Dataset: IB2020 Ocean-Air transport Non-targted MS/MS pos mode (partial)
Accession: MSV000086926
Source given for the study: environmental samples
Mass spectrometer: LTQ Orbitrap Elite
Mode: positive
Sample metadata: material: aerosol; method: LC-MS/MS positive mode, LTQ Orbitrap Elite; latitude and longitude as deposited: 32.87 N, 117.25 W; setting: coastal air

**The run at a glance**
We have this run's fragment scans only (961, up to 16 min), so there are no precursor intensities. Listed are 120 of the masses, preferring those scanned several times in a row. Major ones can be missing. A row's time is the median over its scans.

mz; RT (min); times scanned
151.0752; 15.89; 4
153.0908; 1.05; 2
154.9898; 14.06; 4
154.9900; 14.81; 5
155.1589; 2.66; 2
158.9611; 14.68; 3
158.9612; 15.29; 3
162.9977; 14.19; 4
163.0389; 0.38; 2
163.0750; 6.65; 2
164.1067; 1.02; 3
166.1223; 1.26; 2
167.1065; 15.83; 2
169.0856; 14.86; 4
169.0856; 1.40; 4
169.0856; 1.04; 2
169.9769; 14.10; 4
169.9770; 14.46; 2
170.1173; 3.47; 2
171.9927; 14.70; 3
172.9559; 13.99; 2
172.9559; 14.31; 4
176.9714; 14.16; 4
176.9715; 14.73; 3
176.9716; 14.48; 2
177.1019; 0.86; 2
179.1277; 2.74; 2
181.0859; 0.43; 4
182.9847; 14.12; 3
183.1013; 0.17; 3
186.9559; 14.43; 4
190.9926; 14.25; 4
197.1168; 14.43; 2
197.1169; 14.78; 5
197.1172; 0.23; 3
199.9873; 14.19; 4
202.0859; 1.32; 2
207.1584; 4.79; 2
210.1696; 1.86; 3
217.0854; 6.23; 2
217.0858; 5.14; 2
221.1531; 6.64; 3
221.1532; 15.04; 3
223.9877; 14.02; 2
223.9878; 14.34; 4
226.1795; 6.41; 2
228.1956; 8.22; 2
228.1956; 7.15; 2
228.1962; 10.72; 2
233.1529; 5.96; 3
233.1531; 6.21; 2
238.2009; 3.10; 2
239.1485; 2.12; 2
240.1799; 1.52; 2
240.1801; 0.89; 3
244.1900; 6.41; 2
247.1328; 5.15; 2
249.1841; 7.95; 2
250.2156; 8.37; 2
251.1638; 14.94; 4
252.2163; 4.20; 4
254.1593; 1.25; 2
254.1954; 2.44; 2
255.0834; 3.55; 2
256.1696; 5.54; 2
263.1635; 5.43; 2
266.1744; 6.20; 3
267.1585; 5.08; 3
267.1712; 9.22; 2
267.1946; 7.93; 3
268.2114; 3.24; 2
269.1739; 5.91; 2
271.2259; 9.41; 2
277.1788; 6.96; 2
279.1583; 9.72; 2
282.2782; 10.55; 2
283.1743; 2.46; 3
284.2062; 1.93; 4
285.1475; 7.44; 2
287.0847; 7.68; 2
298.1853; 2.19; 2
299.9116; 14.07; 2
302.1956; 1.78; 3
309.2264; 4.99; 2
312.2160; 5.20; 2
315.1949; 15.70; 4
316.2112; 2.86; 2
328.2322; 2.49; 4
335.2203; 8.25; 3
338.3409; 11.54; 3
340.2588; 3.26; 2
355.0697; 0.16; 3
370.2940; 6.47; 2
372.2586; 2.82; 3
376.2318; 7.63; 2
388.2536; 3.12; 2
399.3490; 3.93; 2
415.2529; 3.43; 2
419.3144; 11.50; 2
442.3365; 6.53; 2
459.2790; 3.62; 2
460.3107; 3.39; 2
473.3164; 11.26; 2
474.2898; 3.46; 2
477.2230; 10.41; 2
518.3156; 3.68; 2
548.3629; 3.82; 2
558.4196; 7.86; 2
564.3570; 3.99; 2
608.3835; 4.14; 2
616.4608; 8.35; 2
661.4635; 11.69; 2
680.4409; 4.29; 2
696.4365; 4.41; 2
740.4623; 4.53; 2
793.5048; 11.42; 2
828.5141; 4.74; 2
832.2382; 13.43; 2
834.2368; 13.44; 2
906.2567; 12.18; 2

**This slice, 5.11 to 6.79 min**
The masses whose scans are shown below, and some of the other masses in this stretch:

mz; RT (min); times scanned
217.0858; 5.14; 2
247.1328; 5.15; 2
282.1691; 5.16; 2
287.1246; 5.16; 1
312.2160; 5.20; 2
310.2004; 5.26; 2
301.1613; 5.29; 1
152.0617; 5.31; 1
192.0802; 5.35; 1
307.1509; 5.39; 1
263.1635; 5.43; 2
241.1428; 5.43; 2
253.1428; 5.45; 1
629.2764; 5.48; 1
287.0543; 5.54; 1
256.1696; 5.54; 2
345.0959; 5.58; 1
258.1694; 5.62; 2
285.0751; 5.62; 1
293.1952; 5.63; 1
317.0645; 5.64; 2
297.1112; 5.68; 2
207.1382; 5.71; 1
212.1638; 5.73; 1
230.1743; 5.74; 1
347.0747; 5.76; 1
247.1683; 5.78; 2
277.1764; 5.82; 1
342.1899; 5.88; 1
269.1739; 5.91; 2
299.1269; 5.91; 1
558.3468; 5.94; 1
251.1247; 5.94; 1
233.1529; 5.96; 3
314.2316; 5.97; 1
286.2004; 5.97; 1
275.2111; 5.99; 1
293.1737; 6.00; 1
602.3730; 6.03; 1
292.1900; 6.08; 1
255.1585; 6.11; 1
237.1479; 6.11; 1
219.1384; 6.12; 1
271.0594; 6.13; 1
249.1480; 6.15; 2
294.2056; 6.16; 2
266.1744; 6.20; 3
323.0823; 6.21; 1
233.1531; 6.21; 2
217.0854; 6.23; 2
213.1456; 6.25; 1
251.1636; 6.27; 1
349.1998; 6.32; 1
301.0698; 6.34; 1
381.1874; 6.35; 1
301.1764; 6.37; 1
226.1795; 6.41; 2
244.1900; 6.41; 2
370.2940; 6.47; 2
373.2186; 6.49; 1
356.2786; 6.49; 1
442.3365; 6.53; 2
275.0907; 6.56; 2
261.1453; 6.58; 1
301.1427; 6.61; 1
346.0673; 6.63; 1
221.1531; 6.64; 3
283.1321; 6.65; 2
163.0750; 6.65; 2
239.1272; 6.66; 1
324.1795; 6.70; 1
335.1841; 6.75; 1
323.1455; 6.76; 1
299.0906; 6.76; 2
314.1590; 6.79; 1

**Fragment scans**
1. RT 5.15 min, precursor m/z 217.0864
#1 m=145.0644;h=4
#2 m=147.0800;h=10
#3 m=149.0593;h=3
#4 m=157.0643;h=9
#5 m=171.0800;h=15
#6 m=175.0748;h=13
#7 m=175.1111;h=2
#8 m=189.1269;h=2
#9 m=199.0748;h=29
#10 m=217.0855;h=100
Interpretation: C13H13O3+; most likely C13H12O3 as [M+H]+. No structure assigned. (p = 0.86).
Fragment ions: 217.0855 precursor; 199.0748 C13H11O2+ (loss of H2O); 175.0748 C11H11O2+ (loss of C2H2O); 171.0800 C12H11O+ (loss of CH2O2); 157.0643 C11H9O+ (loss of C2H4O2); 149.0593 C9H9O2+ (loss of C4H4O); 147.0800 C10H11O+ (loss of C3H2O2); 145.0644 C10H9O+ (loss of C3H4O2)

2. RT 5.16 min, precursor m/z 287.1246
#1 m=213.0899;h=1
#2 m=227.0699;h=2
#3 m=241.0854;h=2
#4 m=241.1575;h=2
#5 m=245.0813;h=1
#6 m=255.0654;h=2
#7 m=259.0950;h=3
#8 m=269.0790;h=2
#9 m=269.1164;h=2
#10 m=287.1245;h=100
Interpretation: Ion formula C15H20NaO4+; adduct and structure open. Another ion of the same compound would help confirm this.

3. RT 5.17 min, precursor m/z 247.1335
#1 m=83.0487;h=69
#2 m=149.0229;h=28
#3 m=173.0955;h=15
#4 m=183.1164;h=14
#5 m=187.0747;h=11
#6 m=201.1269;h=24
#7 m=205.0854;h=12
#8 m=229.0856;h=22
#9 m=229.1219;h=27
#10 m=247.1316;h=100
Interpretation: Mass differences fit H2O to 229.1219, C3H6 to 205.0854, CH2O2 to 201.1269, CH2O2 + H2O to 183.1164. Fragments with one fitting formula: 83.0487 C5H7O+.

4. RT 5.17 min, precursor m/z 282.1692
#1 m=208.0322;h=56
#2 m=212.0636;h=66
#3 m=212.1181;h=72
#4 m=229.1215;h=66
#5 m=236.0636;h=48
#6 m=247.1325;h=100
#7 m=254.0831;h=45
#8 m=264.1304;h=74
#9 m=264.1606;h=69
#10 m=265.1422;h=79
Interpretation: Ion formula C15H24NO4+; adduct and structure open.

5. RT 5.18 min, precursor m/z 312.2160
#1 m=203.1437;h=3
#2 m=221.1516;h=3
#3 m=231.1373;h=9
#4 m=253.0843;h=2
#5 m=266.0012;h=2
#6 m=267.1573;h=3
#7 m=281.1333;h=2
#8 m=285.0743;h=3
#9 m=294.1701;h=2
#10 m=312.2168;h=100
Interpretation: Best ion formula, uncertain: C17H30NO4+.

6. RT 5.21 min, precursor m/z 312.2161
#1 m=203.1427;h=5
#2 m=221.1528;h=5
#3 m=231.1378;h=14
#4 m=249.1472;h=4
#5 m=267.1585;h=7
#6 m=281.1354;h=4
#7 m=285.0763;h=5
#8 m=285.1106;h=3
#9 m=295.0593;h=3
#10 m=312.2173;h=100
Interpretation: C17H30NO4+; most likely C17H26O4 as [M+NH4]+. No structure assigned. (p = 0.71).
Fragment ions: 312.2173 precursor; 267.1585 C15H23O4+ (loss of C2H7N); 249.1472 C15H21O3+; 231.1378 C15H19O2+; 221.1528 C14H21O2+ (loss of C3H9NO2); 203.1427 C14H19O+

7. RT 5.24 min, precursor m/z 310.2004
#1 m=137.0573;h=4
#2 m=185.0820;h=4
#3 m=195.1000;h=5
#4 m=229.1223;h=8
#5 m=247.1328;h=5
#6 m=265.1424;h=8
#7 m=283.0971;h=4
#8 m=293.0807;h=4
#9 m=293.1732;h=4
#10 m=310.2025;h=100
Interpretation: Mass differences fit NH3 to 293.1732, C2H7N to 265.1424.

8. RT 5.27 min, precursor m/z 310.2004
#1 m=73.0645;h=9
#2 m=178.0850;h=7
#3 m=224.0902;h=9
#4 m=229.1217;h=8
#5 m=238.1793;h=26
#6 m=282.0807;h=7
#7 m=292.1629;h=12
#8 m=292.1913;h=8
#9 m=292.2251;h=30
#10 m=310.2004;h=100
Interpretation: Best ion formula, uncertain: C17H28NO4+. (p = 0.53).
Fragment ions: 310.2004 precursor; 238.1793 C14H24NO2+ (loss of C3H4O2); 229.1217 C15H17O2+; 224.0902 C11H14NO4+ (loss of C6H14); 178.0850 C10H12NO2+ (loss of C7H16O2); 73.0645 C4H9O+

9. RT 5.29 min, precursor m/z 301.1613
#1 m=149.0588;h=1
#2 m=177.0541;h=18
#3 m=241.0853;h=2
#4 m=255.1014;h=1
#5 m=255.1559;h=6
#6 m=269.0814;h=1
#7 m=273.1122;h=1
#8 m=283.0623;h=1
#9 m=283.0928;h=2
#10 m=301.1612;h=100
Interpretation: Ion formula C13H26NaO6+; adduct and structure open. Another ion of the same compound would help confirm this.

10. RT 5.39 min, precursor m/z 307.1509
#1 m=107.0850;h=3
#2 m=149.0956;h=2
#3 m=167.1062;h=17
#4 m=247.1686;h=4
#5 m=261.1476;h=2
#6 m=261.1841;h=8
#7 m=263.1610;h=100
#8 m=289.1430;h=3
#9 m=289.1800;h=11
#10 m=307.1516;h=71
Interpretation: C15H24NaO5+; most likely C15H24O5 as [M+Na]+. No structure assigned. (p = 0.79).
Fragment ions: 307.1516 precursor; 263.1610 C14H24NaO3+ (loss of CO2); 167.1062 C10H15O2+ (loss of C5H9NaO3)

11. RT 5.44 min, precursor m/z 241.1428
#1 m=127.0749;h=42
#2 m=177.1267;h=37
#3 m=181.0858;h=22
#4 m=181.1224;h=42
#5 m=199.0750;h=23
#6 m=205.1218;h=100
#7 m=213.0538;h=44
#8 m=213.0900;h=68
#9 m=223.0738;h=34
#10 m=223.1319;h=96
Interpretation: C13H21O4+; most likely C13H20O4 as [M+H]+. No structure assigned. (p = 0.78).
Fragment ions: 223.1319 C13H19O3+ (loss of H2O); 205.1218 C13H17O2+ (loss of 2 H2O); 181.1224 C11H17O2+ (loss of C2H4O2); 181.0858 C10H13O3+ (loss of C3H8O); 177.1267 C12H17O+ (loss of CH2O2 + H2O); 127.0749 C7H11O2+ (loss of C6H10O2)

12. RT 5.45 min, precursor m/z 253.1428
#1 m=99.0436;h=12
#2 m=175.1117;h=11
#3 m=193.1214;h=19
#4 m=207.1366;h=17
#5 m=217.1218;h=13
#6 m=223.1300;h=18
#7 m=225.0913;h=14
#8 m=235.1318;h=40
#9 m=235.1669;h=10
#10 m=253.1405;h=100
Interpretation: Mass differences fit H2O to 235.1318, 2 H2O to 217.1218, CH2O2 to 207.1366, C2H4O2 to 193.1214. Fragments with one fitting formula: 99.0436 C5H7O2+.

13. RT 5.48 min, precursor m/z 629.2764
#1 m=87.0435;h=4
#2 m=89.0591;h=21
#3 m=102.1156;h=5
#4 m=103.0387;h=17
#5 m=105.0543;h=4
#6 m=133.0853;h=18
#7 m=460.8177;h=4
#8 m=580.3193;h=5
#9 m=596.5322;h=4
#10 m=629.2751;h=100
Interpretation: Fragments with one fitting formula: 133.0853 C6H13O3+, 105.0543 C4H9O3+, 103.0387 C4H7O3+, 89.0591 C4H9O2+, 87.0435 C4H7O2+. Commonly read as 133.0853 (polyethylene glycol unit), 89.0591 (polyethylene glycol unit), though other structures fit.

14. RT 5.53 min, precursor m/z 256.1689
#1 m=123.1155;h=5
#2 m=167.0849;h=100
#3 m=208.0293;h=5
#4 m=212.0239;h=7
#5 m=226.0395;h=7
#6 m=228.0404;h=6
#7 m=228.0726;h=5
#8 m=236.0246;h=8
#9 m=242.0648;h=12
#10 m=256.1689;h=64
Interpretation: Ion formula C17H22NO+; adduct and structure open. A better scan would help confirm this. (p = 0.98).
Fragment ions: 256.1689 precursor; 167.0849 C13H11+ (loss of C4H11NO); 123.1155 C9H15+ (loss of C8H7NO)

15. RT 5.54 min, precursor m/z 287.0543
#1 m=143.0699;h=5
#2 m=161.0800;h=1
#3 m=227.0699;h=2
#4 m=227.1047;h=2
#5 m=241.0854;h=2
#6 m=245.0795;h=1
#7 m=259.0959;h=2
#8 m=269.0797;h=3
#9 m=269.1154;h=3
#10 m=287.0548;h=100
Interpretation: Fragments with one fitting formula: 143.0699 C7H11O3+.

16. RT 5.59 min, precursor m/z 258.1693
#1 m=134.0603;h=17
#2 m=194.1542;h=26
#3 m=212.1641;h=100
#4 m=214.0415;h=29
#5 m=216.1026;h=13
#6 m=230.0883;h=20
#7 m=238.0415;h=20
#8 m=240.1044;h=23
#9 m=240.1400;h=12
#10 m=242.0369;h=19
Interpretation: C13H24NO4+; most likely C13H23NO4 as [M+H]+. No structure assigned.

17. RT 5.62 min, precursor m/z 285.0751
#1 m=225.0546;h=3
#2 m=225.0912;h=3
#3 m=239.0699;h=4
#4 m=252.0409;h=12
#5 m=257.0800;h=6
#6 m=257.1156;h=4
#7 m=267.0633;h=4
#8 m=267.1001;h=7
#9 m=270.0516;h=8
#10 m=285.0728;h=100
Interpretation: Mass differences fit H2O to 267.0633, CO to 257.0800, CH2O2 to 239.0699, C2H4O2 to 225.0546.

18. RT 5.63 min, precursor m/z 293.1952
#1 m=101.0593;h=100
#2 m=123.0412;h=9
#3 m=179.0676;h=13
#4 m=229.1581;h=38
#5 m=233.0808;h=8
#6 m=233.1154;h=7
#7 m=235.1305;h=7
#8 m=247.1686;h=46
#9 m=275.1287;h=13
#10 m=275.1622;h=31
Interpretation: Ion formula C14H29O6+; adduct and structure open.

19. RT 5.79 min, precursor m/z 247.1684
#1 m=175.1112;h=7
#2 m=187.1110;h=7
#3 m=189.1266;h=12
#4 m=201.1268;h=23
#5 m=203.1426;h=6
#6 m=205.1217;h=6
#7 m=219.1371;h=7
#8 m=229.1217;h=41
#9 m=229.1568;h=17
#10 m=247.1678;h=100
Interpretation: Ion formula C16H23O2+; adduct and structure open. (p = 0.99).
Fragment ions: 247.1678 precursor; 219.1371 C14H19O2+ (loss of C2H4); 205.1217 C13H17O2+ (loss of C3H6); 203.1426 C14H19O+ (loss of C2H4O); 201.1268 C14H17O+ (loss of C2H6O); 189.1266 C13H17O+ (loss of C3H6O); 187.1110 C13H15O+ (loss of C3H8O); 175.1112 C12H15O+ (loss of C4H8O)

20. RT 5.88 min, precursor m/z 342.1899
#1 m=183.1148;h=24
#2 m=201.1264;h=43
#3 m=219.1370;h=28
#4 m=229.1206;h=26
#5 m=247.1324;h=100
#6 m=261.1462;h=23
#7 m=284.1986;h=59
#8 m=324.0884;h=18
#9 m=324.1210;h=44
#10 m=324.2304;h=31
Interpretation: C17H28NO6+; most likely C17H24O6 as [M+NH4]+. No structure assigned.

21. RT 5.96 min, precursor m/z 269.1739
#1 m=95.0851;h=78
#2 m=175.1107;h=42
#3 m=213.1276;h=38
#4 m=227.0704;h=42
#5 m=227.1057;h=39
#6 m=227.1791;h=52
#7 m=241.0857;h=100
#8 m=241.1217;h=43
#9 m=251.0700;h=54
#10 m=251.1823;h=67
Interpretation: Best ion formula, uncertain: C15H25O4+. A better scan would help confirm this.

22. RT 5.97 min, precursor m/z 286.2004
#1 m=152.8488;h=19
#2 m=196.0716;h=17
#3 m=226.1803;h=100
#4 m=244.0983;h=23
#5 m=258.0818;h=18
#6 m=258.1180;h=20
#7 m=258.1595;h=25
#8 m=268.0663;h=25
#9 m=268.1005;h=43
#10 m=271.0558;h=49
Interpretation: Best ion formula, uncertain: C15H28NO4+.

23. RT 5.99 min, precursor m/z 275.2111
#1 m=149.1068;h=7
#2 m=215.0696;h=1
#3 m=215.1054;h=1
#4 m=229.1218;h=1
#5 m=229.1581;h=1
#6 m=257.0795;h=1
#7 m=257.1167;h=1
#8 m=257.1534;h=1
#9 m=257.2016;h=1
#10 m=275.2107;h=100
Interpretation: C17H27N2O+; most likely C17H26N2O as [M+H]+. No structure assigned. (p = 0.76).
Candidates for C17H26N2O [M+H]+, with the chance of each: N-Octanoylnornicotine, CCCCCCCC(=O)N1CCCC1c1cccnc1 0.11; 6-methyl-1-[(2S)-2-pyridin-3-ylpyrrolidin-1-yl]heptan-1-one, CC(C)CCCCC(=O)N1CCCC1c1cccnc1 0.05; something else 0.84
Fragment ions: 275.2107 precursor; 229.1581 C16H21O+ (loss of CH6N2); 149.1068 C9H13N2+ (loss of C8H14O)

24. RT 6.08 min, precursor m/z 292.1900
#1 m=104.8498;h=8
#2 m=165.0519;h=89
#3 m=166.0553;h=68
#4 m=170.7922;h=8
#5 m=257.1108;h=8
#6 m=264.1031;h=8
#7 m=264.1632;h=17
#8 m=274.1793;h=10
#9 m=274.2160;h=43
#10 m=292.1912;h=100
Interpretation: Best ion formula, uncertain: C17H26NO3+.

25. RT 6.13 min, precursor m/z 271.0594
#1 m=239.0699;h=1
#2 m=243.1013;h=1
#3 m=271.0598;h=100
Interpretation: Best ion formula, uncertain: C15H11O5+. Possibly formed in the source.

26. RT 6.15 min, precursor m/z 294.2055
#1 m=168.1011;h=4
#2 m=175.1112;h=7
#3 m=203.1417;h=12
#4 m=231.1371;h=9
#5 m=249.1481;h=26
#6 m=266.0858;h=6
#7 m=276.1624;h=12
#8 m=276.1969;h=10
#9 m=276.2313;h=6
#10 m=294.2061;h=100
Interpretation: C17H28NO3+; most likely C17H27NO3 as [M+H]+. No structure assigned. (p = 0.78).
Fragment ions: 294.2061 precursor; 249.1481 C15H21O3+ (loss of C2H7N); 231.1371 C15H19O2+; 203.1417 C14H19O+ (loss of C3H9NO2); 175.1112 C12H15O+ (loss of C5H13NO2); 168.1011 C9H14NO2+ (loss of C8H14O)

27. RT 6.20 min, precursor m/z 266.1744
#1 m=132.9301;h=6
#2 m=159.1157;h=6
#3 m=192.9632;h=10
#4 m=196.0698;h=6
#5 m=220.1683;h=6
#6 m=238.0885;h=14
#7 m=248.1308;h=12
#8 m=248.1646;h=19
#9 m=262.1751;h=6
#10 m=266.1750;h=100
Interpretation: Ion formula C15H24NO3+; adduct and structure open.

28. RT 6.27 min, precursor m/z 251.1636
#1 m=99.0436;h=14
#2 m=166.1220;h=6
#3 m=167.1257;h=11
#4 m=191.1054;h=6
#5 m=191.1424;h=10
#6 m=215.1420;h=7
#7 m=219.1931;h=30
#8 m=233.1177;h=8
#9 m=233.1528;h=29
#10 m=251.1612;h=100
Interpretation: Mass differences fit H2O to 233.1528, 2 H2O to 215.1420, C2H4O2 to 191.1424. Fragments with one fitting formula: 99.0436 C5H7O2+.

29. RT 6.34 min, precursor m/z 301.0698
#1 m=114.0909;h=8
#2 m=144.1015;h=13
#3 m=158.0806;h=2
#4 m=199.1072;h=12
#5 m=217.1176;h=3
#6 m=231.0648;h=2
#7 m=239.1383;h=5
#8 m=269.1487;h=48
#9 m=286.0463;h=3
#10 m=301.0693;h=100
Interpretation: Best ion formula, uncertain: C16H13O6+.

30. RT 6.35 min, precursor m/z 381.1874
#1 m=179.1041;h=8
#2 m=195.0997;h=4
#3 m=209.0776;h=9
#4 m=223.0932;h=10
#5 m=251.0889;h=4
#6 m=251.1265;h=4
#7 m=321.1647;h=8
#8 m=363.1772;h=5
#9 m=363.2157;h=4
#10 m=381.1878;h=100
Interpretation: Best ion formula, uncertain: C18H30NaO7+. (p = 0.55).
Fragment ions: 381.1878 precursor; 363.1772 C18H28NaO6+ (loss of H2O); 251.1265 C14H19O4+; 251.0889 C11H16NaO5+ (loss of C7H14O2); 223.0932 C10H16NaO4+ (loss of C8H14O3); 209.0776 C9H14NaO4+ (loss of C9H16O3); 179.1041 C9H16NaO2+

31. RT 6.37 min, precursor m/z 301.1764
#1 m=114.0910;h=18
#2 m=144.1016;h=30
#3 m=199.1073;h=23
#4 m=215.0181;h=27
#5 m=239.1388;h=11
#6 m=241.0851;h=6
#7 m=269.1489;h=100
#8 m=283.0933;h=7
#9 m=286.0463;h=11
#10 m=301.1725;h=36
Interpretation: Fragments with one fitting formula: 144.1016 C7H14NO2+, 114.0910 C6H12NO+.

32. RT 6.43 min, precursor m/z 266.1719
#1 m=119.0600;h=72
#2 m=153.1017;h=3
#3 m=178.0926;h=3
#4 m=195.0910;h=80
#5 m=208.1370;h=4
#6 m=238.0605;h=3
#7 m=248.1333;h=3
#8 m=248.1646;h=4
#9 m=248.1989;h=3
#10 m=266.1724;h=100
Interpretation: Ion formula C13H25NNaO3+; adduct and structure open. Another ion of the same compound would help confirm this.

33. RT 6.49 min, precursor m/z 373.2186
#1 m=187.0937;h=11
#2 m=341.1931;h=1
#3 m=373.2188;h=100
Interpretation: Best ion formula, uncertain: C17H34NaO7+. (p = 0.81).
Fragment ions: 373.2188 precursor; 341.1931 C16H30NaO6+ (loss of CH4O); 187.0937 C7H16NaO4+ (loss of C10H18O3)

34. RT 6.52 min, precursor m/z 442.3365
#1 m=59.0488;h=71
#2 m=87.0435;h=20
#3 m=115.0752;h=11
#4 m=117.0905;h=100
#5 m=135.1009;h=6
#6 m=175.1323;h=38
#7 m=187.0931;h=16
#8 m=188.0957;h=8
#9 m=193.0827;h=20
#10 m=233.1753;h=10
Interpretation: Likely PPG (7), CC(O)COC(C)COC(C)COC(C)COC(C)COC(C)COC(C)CO (C21H44O8, [M+NH4]+). (p = 0.82). Class: Organooxygen compounds.
Candidates for C21H44O8 [M+NH4]+, with the chance of each: PPG (7), CC(O)COC(C)COC(C)COC(C)COC(C)COC(C)COC(C)CO 0.82; CC(O)COCC(C)OCC(C)OCC(C)OCC(C)OCC(C)OCC(C)O 0.03; something else 0.15
Fragment ions: 175.1323 C9H19O3+; 135.1009 C6H15O3+; 117.0905 C6H13O2+; 115.0752 C6H11O2+; 87.0435 C4H7O2+; 59.0488 C3H7O+

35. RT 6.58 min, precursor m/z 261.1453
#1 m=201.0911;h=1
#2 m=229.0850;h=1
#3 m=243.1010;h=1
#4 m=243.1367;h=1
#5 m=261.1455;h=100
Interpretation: Ion formula C14H22NaO3+; adduct and structure open. Another ion of the same compound would help confirm this.

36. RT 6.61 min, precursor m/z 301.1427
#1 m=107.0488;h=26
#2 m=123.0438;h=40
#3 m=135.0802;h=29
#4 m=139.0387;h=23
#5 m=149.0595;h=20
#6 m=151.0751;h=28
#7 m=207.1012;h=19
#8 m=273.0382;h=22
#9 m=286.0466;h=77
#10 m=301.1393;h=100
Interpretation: C18H21O4+; most likely C18H20O4 as [M+H]+. No structure assigned. (p = 0.91).
Candidates for C18H20O4 [M+H]+, with the chance of each: 3'-hydroxylarreatricin, CC1C(c2ccc(O)cc2)OC(c2ccc(O)c(O)c2)C1C 0.24; CC(CC1=CC(=O)C(=O)C=C1)C(C)Cc1ccc(O)c(O)c1 0.04; 3,4,3',4'-tetrahydroxy-alpha,alpha'-diethylstilbene, CCC(=C(CC)c1ccc(O)c(O)c1)c1ccc(O)c(O)c1 0.03; something else 0.69
Fragment ions: 301.1393 precursor; 207.1012 C12H15O3+ (loss of C6H6O); 151.0751 C9H11O2+ (loss of C9H10O2); 149.0595 C9H9O2+ (loss of C9H12O2); 139.0387 C7H7O3+ (loss of C11H14O); 135.0802 C9H11O+ (loss of C9H10O3); 123.0438 C7H7O2+ (loss of C11H14O2); 107.0488 C7H7O+ (loss of C11H14O3)

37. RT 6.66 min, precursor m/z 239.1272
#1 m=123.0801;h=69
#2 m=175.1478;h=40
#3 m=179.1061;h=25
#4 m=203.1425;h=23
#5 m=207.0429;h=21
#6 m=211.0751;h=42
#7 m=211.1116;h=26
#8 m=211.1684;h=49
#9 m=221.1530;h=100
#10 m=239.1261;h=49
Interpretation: C13H19O4+; most likely C13H18O4 as [M+H]+. No structure assigned. (p = 0.84).
Fragment ions: 239.1261 precursor; 179.1061 C11H15O2+ (loss of C2H4O2); 123.0801 C8H11O+ (loss of C5H8O3)

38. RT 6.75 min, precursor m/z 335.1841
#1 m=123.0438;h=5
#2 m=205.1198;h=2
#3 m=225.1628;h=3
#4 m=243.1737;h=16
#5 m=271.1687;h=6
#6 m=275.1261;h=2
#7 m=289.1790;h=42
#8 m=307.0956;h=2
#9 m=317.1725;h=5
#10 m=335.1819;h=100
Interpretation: Candidate ion formulas, none certain: C19H27O5+ 0.95. If right, neutral C19H26O5, [M+H]+. If C19H27O5+: assigned product ions: 289.1790 C18H25O3+, 275.1261 C16H19O4+, 271.1687 C18H23O2+, 243.1737 C17H23O+, 225.1628 C17H21+, 123.0438 C7H7O2+. Mass differences fit H2O to 317.1725, CH2O2 to 289.1790, CH2O2 + H2O to 271.1687.

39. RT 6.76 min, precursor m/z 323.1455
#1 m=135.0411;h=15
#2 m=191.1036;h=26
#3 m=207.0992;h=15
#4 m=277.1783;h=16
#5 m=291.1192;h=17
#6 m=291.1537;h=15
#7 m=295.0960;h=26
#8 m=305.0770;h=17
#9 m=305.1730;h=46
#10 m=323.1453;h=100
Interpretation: Ion formula C15H24NaO6+; adduct and structure open. A better scan would help confirm this.

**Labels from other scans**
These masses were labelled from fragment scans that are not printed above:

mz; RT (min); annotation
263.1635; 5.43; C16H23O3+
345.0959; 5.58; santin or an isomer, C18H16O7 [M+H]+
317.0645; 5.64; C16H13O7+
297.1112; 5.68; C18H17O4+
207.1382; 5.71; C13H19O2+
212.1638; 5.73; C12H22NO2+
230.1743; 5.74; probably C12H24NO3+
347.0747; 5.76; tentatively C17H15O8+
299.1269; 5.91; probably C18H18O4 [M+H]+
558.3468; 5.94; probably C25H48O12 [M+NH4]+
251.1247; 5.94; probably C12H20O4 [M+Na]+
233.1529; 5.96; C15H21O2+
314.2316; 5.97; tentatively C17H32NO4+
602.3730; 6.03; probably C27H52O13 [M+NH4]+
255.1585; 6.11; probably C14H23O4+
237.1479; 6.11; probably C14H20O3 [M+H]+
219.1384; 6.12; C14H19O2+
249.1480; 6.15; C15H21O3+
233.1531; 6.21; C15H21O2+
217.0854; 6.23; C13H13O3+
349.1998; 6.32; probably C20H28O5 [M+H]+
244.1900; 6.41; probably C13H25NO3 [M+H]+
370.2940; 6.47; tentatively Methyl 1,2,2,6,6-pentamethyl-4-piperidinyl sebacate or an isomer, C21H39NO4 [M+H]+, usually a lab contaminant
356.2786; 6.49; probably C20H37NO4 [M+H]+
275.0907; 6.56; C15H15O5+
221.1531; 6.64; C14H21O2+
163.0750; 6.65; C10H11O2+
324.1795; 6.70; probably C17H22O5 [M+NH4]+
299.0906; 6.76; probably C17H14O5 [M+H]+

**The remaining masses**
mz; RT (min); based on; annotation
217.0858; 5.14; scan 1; probably C13H12O3 [M+H]+
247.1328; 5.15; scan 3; unknown
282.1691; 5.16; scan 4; probably C15H24NO4+
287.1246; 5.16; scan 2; probably C15H20NaO4+
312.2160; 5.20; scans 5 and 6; probably C17H26O4 [M+NH4]+
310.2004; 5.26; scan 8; tentatively C17H28NO4+
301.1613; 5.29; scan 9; probably C13H26NaO6+
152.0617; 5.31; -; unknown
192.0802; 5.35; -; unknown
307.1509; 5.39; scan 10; probably C15H24O5 [M+Na]+
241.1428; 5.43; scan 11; probably C13H20O4 [M+H]+
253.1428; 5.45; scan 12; unknown
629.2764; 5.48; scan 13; unknown
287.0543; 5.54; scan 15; unknown
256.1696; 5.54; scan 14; probably C17H22NO+
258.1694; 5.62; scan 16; probably C13H23NO4 [M+H]+
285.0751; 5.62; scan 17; unknown
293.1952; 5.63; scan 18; probably C14H29O6+
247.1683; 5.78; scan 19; C16H23O2+
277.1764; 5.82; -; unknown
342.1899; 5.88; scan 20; probably C17H24O6 [M+NH4]+
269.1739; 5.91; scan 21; tentatively C15H25O4+
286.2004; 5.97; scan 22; tentatively C15H28NO4+
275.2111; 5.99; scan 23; probably C17H26N2O [M+H]+
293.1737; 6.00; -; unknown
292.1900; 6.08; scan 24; tentatively C17H26NO3+
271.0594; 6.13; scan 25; tentatively C15H11O5+
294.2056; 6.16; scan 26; probably C17H27NO3 [M+H]+
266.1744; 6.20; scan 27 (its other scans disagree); probably C15H24NO3+
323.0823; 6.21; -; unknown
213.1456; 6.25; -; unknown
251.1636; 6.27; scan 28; unknown
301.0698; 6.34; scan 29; tentatively C16H13O6+
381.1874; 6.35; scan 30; tentatively C18H30NaO7+
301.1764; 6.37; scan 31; unknown
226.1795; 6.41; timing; probably [M+H-H2O]+ of the molecule that gives 244.1900 (C13H25NO3)
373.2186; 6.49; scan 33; tentatively C17H34NaO7+
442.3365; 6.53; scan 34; likely PPG (7), C21H44O8 [M+NH4]+, usually a lab contaminant
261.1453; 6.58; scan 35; probably C14H22NaO3+
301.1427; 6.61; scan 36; probably C18H20O4 [M+H]+
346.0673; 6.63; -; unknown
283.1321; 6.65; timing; probably [M+H-H2O]+ of the molecule that gives 301.1427 (C18H20O4)
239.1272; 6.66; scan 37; probably C13H18O4 [M+H]+
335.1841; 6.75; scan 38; unknown
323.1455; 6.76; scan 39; probably C15H24NaO6+
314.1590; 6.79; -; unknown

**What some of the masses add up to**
- At 6.41 min, 2 masses probably come from one molecule, C13H25NO3: 244.1900 [M+H]+ and 226.1795 [M+H-H2O]+.
- At 6.61 min, 2 masses probably come from one molecule, C18H20O4: 301.1427 [M+H]+ and 283.1321 [M+H-H2O]+.